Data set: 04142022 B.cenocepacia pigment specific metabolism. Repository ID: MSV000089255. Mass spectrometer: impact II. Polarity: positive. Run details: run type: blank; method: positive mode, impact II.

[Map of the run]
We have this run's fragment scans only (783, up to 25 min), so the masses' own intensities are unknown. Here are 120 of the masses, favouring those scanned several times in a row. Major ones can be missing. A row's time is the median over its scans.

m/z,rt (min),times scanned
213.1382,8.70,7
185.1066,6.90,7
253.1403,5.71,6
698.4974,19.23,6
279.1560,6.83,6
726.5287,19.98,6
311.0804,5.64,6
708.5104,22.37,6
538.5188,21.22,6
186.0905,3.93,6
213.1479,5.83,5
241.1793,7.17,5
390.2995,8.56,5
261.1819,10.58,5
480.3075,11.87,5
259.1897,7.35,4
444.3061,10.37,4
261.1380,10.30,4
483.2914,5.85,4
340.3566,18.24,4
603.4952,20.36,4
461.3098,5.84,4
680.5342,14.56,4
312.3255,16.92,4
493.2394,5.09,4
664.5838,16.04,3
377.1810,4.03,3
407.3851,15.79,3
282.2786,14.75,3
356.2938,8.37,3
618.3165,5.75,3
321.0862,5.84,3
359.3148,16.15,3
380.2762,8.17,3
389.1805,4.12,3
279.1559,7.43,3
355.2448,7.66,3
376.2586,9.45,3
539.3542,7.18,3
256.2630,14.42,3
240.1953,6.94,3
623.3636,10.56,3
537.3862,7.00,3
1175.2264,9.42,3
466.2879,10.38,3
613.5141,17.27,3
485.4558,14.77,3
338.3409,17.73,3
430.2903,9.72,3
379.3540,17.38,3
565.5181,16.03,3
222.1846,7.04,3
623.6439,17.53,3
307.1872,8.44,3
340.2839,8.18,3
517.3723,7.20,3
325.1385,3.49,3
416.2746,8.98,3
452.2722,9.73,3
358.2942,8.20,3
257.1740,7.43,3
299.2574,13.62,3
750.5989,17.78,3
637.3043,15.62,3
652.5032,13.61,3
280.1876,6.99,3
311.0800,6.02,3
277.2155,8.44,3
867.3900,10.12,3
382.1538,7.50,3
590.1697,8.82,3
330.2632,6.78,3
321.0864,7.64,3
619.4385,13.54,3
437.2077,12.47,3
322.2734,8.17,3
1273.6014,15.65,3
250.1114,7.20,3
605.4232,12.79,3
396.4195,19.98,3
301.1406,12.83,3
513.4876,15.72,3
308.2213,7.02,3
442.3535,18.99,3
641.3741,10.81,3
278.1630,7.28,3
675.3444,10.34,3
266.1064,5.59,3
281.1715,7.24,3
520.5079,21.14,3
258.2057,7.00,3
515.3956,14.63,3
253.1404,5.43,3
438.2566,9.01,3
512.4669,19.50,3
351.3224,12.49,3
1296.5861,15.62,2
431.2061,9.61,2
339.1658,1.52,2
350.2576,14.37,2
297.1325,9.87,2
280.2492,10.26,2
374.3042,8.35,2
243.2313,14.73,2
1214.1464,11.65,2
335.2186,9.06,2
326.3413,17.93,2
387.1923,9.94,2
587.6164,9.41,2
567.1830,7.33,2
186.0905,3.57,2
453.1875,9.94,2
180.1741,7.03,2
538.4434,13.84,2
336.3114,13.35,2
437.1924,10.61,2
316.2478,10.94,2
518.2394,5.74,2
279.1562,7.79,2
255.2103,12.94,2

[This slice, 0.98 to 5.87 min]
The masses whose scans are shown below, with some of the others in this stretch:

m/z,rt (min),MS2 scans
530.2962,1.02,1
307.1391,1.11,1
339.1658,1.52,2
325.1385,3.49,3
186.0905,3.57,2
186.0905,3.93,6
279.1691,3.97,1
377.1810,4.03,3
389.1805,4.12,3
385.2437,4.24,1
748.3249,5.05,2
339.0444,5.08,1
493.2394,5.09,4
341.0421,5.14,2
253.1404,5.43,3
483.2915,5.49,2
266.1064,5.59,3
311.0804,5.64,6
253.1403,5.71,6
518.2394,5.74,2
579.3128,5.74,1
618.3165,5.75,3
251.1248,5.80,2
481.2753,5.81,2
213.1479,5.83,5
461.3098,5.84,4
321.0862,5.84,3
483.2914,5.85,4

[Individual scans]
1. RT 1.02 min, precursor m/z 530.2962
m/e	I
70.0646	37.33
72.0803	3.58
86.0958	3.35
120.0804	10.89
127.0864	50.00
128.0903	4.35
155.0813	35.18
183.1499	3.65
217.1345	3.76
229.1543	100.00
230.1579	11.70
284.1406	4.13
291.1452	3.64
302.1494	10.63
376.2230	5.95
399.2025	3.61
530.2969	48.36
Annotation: C27H40N5O6+; most likely C27H39N5O6 as [M+H]+. No structure assigned. Likely class: Polypeptides.
Candidates for C27H39N5O6 [M+H]+, with the chance of each: CCC(C)C(NC(=O)C1CCCN1C(=O)C(Cc1ccccc1)NC(=O)C1CCCN1C(=O)CN)C(=O)O: 0.49; CC(C)CC(NC(=O)C1CCCN1C(=O)C(Cc1ccccc1)NC(=O)C1CCCN1C(=O)CN)C(=O)O: 0.21; none of these: 0.30
Peak formulas, by exact mass: 530.2969 precursor; 302.1494 C16H20N3O3+; 229.1543 C11H21N2O3+; 155.0813 C7H11N2O2+; 127.0864 C6H11N2O+; 120.0804 C8H10N+; 70.0646 C4H8N+

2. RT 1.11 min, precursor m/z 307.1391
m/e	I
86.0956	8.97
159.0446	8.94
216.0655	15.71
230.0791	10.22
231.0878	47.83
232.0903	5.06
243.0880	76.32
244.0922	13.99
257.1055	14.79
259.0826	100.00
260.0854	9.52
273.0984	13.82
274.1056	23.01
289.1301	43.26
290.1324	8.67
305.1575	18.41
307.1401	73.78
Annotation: C14H19N4O4+; most likely C14H18N4O4 as [M+H]+. No structure assigned.

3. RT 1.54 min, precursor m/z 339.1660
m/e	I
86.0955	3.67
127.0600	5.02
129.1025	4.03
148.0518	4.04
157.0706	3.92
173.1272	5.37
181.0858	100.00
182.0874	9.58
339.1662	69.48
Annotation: Best ion formula, uncertain: C15H23N4O5+.
Peak formulas, by exact mass: 339.1662 precursor; 181.0858 C10H13O3+; 173.1272 C8H17N2O2+; 129.1025 C6H13N2O+

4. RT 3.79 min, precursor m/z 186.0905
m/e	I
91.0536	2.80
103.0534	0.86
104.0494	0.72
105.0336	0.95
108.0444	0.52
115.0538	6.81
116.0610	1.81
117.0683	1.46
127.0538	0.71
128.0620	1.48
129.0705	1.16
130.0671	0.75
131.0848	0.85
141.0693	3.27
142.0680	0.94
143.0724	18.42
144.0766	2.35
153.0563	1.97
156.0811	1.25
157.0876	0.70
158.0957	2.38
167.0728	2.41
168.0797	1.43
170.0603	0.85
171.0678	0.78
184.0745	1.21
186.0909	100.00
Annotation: C12H12NO+; most likely C12H11NO as [M+H]+. No structure assigned.
Peak formulas, by exact mass: 186.0909 precursor; 170.0603 C11H8NO+ (loss of CH4); 168.0797 C12H10N+ (loss of H2O); 167.0728 C12H9N+•; 158.0957 C11H12N+ (loss of CO); 156.0811 C11H10N+ (loss of CH2O); 153.0563 C11H7N+•; 143.0724 C10H9N+•; 141.0693 C11H9+ (loss of CH3NO); 131.0848 C10H11+ (loss of C2HNO); 115.0538 C9H7+ (loss of C3H5NO); 105.0336 C7H5O+ (loss of C5H7N); 103.0534 C8H7+ (loss of C4H5NO); 91.0536 C7H7+ (loss of C5H5NO)

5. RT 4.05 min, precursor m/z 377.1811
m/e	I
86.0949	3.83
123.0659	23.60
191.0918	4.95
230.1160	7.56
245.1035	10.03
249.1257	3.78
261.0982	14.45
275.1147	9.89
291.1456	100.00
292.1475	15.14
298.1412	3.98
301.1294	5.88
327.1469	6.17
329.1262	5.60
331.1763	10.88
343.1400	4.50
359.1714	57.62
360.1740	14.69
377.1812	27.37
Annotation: C18H25N4O5+; most likely C18H24N4O5 as [M+H]+. No structure assigned. Likely class: Phenol ethers.
Peak formulas, by exact mass: 377.1812 precursor; 359.1714 C18H23N4O4+ (loss of H2O); 343.1400 C17H19N4O4+; 331.1763 C17H23N4O3+ (loss of CH2O2); 301.1294 C15H17N4O3+ (loss of C3H8O2); 291.1456 C16H21NO4+•; 261.0982 C12H13N4O3+; 245.1035 C14H15NO3+•; 230.1160 C14H16NO2+; 191.0918 C9H11N4O+; 123.0659 C5H7N4+

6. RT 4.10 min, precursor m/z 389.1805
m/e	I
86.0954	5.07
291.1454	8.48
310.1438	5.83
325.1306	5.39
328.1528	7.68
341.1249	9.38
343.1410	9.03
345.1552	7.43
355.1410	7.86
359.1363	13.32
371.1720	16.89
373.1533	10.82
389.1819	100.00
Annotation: Best ion formula, uncertain: C19H25N4O5+.

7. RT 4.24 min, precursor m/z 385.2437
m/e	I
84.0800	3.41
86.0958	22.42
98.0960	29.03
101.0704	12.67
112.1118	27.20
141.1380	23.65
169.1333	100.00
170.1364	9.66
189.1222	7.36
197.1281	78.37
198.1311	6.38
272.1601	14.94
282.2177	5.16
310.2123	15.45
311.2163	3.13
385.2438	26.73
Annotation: C18H33N4O5+; most likely C18H32N4O5 as [M+H]+. No structure assigned. Likely class: Carboxylic acids and derivatives.
Peak formulas, by exact mass: 385.2438 precursor; 310.2123 C16H28N3O3+ (loss of C2H5NO2); 272.1601 C12H22N3O4+; 197.1281 C10H17N2O2+; 189.1222 C8H17N2O3+; 169.1333 C9H17N2O+; 141.1380 C8H17N2+; 112.1118 C7H14N+; 101.0704 C4H9N2O+; 98.0960 C6H12N+; 86.0958 C5H12N+

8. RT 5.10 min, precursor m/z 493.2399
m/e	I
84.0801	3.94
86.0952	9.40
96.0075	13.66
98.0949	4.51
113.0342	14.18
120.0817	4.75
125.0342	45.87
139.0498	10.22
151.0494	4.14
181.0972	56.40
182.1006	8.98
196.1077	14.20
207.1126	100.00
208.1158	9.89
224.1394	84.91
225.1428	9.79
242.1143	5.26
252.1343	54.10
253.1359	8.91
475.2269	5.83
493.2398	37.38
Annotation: Best ion formula, uncertain: C22H33N6O7+.
Peak formulas, by exact mass: 493.2398 precursor; 475.2269 C22H31N6O6+ (loss of H2O); 252.1343 C12H18N3O3+; 224.1394 C11H18N3O2+; 207.1126 C11H15N2O2+; 196.1077 C9H14N3O2+; 181.0972 C9H13N2O2+; 151.0494 C7H7N2O2+; 139.0498 C6H7N2O2+; 125.0342 C5H5N2O2+; 113.0342 C4H5N2O2+; 96.0075 C4H2NO2+; 86.0952 C5H12N+

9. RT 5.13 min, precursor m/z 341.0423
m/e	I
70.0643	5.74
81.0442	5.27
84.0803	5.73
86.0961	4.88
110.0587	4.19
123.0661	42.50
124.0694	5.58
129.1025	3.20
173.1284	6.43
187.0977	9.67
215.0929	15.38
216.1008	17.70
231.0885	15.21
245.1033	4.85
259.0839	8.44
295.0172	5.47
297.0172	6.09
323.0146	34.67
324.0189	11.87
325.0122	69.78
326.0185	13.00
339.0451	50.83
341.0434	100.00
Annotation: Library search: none. No formula scored well. Fragments with one fitting formula: 123.0661 C5H7N4+, 86.0961 C5H12N+, 84.0803 C5H10N+, 81.0442 C4H5N2+, 70.0643 C4H8N+.

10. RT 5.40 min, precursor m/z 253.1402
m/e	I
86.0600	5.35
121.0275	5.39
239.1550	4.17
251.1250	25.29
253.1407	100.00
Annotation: Best ion formula, uncertain: C12H22NaO4+. This scan alone may not settle the call.

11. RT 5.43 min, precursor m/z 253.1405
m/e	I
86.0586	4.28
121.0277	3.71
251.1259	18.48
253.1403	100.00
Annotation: Best ion formula, uncertain: C12H22NaO4+. This scan alone may not settle the call.

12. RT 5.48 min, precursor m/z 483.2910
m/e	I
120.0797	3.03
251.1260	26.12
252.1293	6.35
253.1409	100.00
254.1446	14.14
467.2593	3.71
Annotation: Composition C24H44NaO8+; not identified further.
Peak formulas, by exact mass: 253.1409 C12H22NaO4+; 251.1260 C14H19O4+

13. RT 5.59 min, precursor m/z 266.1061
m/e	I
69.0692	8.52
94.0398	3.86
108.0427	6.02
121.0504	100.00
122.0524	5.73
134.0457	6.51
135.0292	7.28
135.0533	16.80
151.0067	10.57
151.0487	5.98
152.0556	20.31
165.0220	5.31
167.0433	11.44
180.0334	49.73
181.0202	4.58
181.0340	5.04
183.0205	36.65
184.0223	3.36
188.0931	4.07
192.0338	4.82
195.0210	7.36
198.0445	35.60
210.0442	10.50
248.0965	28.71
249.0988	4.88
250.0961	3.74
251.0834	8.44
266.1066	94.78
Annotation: C11H16N5OS+; most likely C11H15N5OS as [M+H]+. No structure assigned. Likely class: Imidazopyrimidines.
Candidates for C11H15N5OS [M+H]+, with the chance of each: CC(C)=CCNc1nc(S(C)=O)nc2nc[nH]c12 (in silico): 0.21; none of these: 0.79
Peak formulas, by exact mass: 266.1066 precursor; 248.0965 C11H14N5S+ (loss of H2O); 210.0442 C7H8N5OS+ (loss of C4H8); 198.0445 C6H8N5OS+ (loss of C5H8); 192.0338 C7H6N5S+ (loss of C4H10O); 188.0931 C9H10N5+ (loss of C2H6OS); 183.0205 C5H5N5OS+•; 180.0334 C6H6N5S+ (loss of C5H10O); 165.0220 C6H5N4S+; 152.0556 C5H6N5O+; 151.0067 C5H3N4S+; 135.0533 C5H5N5+•; 135.0292 C5H3N4O+; 134.0457 C5H4N5+; 121.0504 C5H5N4+; 69.0692 C5H9+

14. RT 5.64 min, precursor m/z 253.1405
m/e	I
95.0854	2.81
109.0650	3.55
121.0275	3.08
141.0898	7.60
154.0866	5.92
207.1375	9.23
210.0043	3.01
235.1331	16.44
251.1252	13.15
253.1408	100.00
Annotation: Composition C12H22NaO4+; not identified further. This scan alone may not settle the call.

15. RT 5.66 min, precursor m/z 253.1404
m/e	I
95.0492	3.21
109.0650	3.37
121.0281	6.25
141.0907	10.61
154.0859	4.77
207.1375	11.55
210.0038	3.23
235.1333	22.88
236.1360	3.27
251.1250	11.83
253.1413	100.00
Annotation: Composition C12H22NaO4+; not identified further. This scan alone may not settle the call.

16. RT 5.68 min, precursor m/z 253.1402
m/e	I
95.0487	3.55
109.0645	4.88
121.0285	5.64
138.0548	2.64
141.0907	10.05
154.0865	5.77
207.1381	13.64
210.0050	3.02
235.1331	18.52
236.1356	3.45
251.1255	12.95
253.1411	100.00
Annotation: Composition C12H22NaO4+; not identified further. This scan alone may not settle the call.

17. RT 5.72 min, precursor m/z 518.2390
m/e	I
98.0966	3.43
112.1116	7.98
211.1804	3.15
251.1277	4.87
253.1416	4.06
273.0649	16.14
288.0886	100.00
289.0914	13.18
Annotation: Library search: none. No formula scored well. Fragments with one fitting formula: 112.1116 C7H14N+.

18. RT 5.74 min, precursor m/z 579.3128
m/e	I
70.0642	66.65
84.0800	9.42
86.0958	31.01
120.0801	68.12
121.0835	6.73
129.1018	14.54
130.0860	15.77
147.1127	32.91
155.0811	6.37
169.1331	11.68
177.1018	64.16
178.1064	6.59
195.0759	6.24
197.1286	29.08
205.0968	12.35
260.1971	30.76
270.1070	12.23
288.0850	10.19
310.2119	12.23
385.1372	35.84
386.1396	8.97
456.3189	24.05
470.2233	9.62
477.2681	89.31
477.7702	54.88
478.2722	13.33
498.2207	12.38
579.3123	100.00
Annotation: Best ion formula, uncertain: C27H43N6O8+.
Peak formulas, by exact mass: 579.3123 precursor; 477.2681 C24H37N4O6+; 470.2233 C20H32N5O8+; 456.3189 C25H40N6O2+•; 310.2119 C16H28N3O3+; 288.0850 C15H14NO5+; 270.1070 C11H16N3O5+; 205.0968 C11H13N2O2+; 197.1286 C10H17N2O2+; 195.0759 C9H11N2O3+; 177.1018 C10H13N2O+; 169.1331 C9H17N2O+; 155.0811 C7H11N2O2+; 147.1127 C6H15N2O2+; 130.0860 C6H12NO2+; 129.1018 C6H13N2O+; 120.0801 C8H10N+; 86.0958 C5H12N+; 84.0800 C5H10N+; 70.0642 C4H8N+

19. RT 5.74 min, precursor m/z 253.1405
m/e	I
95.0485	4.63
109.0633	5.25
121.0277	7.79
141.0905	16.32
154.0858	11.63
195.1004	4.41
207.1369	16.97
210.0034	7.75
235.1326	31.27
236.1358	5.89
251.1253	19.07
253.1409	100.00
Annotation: Composition C12H22NaO4+; not identified further. This scan alone may not settle the call.

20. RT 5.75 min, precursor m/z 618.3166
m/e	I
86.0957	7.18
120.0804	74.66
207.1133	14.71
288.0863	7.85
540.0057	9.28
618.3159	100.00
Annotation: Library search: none. No formula scored well. Fragments with one fitting formula: 120.0804 C8H10N+, 86.0957 C5H12N+. Commonly read as 120.0804 (phenylalanine immonium), though other structures fit.

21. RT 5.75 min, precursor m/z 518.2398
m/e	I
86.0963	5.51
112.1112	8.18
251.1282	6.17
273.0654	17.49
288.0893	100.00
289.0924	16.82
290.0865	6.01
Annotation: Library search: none. No formula scored well. Fragments with one fitting formula: 112.1112 C7H14N+, 86.0963 C5H12N+.

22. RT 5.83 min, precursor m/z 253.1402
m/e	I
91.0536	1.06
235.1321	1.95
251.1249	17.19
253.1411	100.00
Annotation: Best ion formula, uncertain: C12H22NaO4+.

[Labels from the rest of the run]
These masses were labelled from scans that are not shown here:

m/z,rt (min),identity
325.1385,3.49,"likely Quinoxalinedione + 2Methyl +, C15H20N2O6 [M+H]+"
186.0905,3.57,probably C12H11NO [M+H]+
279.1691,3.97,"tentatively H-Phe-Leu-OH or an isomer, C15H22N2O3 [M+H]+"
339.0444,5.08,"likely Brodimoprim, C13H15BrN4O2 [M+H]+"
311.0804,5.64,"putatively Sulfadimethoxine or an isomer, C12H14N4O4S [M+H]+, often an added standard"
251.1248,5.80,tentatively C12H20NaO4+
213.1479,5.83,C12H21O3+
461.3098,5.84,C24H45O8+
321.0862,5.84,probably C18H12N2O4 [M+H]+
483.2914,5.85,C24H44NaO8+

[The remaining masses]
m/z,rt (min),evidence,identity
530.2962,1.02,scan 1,probably C27H39N5O6 [M+H]+
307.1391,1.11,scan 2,probably C14H18N4O4 [M+H]+
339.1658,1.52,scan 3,tentatively C15H23N4O5+
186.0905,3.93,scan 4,probably C12H11NO [M+H]+
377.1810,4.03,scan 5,probably C18H24N4O5 [M+H]+
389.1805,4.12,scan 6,tentatively C19H25N4O5+
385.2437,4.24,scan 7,probably C18H32N4O5 [M+H]+
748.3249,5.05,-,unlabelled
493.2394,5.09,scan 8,tentatively C22H33N6O7+
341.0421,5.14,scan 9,unlabelled
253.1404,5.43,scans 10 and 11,tentatively C12H22NaO4+
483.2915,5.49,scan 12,C24H44NaO8+
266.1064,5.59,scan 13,probably C11H15N5OS [M+H]+
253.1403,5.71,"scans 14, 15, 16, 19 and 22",probably C12H22NaO4+
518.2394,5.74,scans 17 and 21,unlabelled
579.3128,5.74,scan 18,tentatively C27H43N6O8+
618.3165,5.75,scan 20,unlabelled
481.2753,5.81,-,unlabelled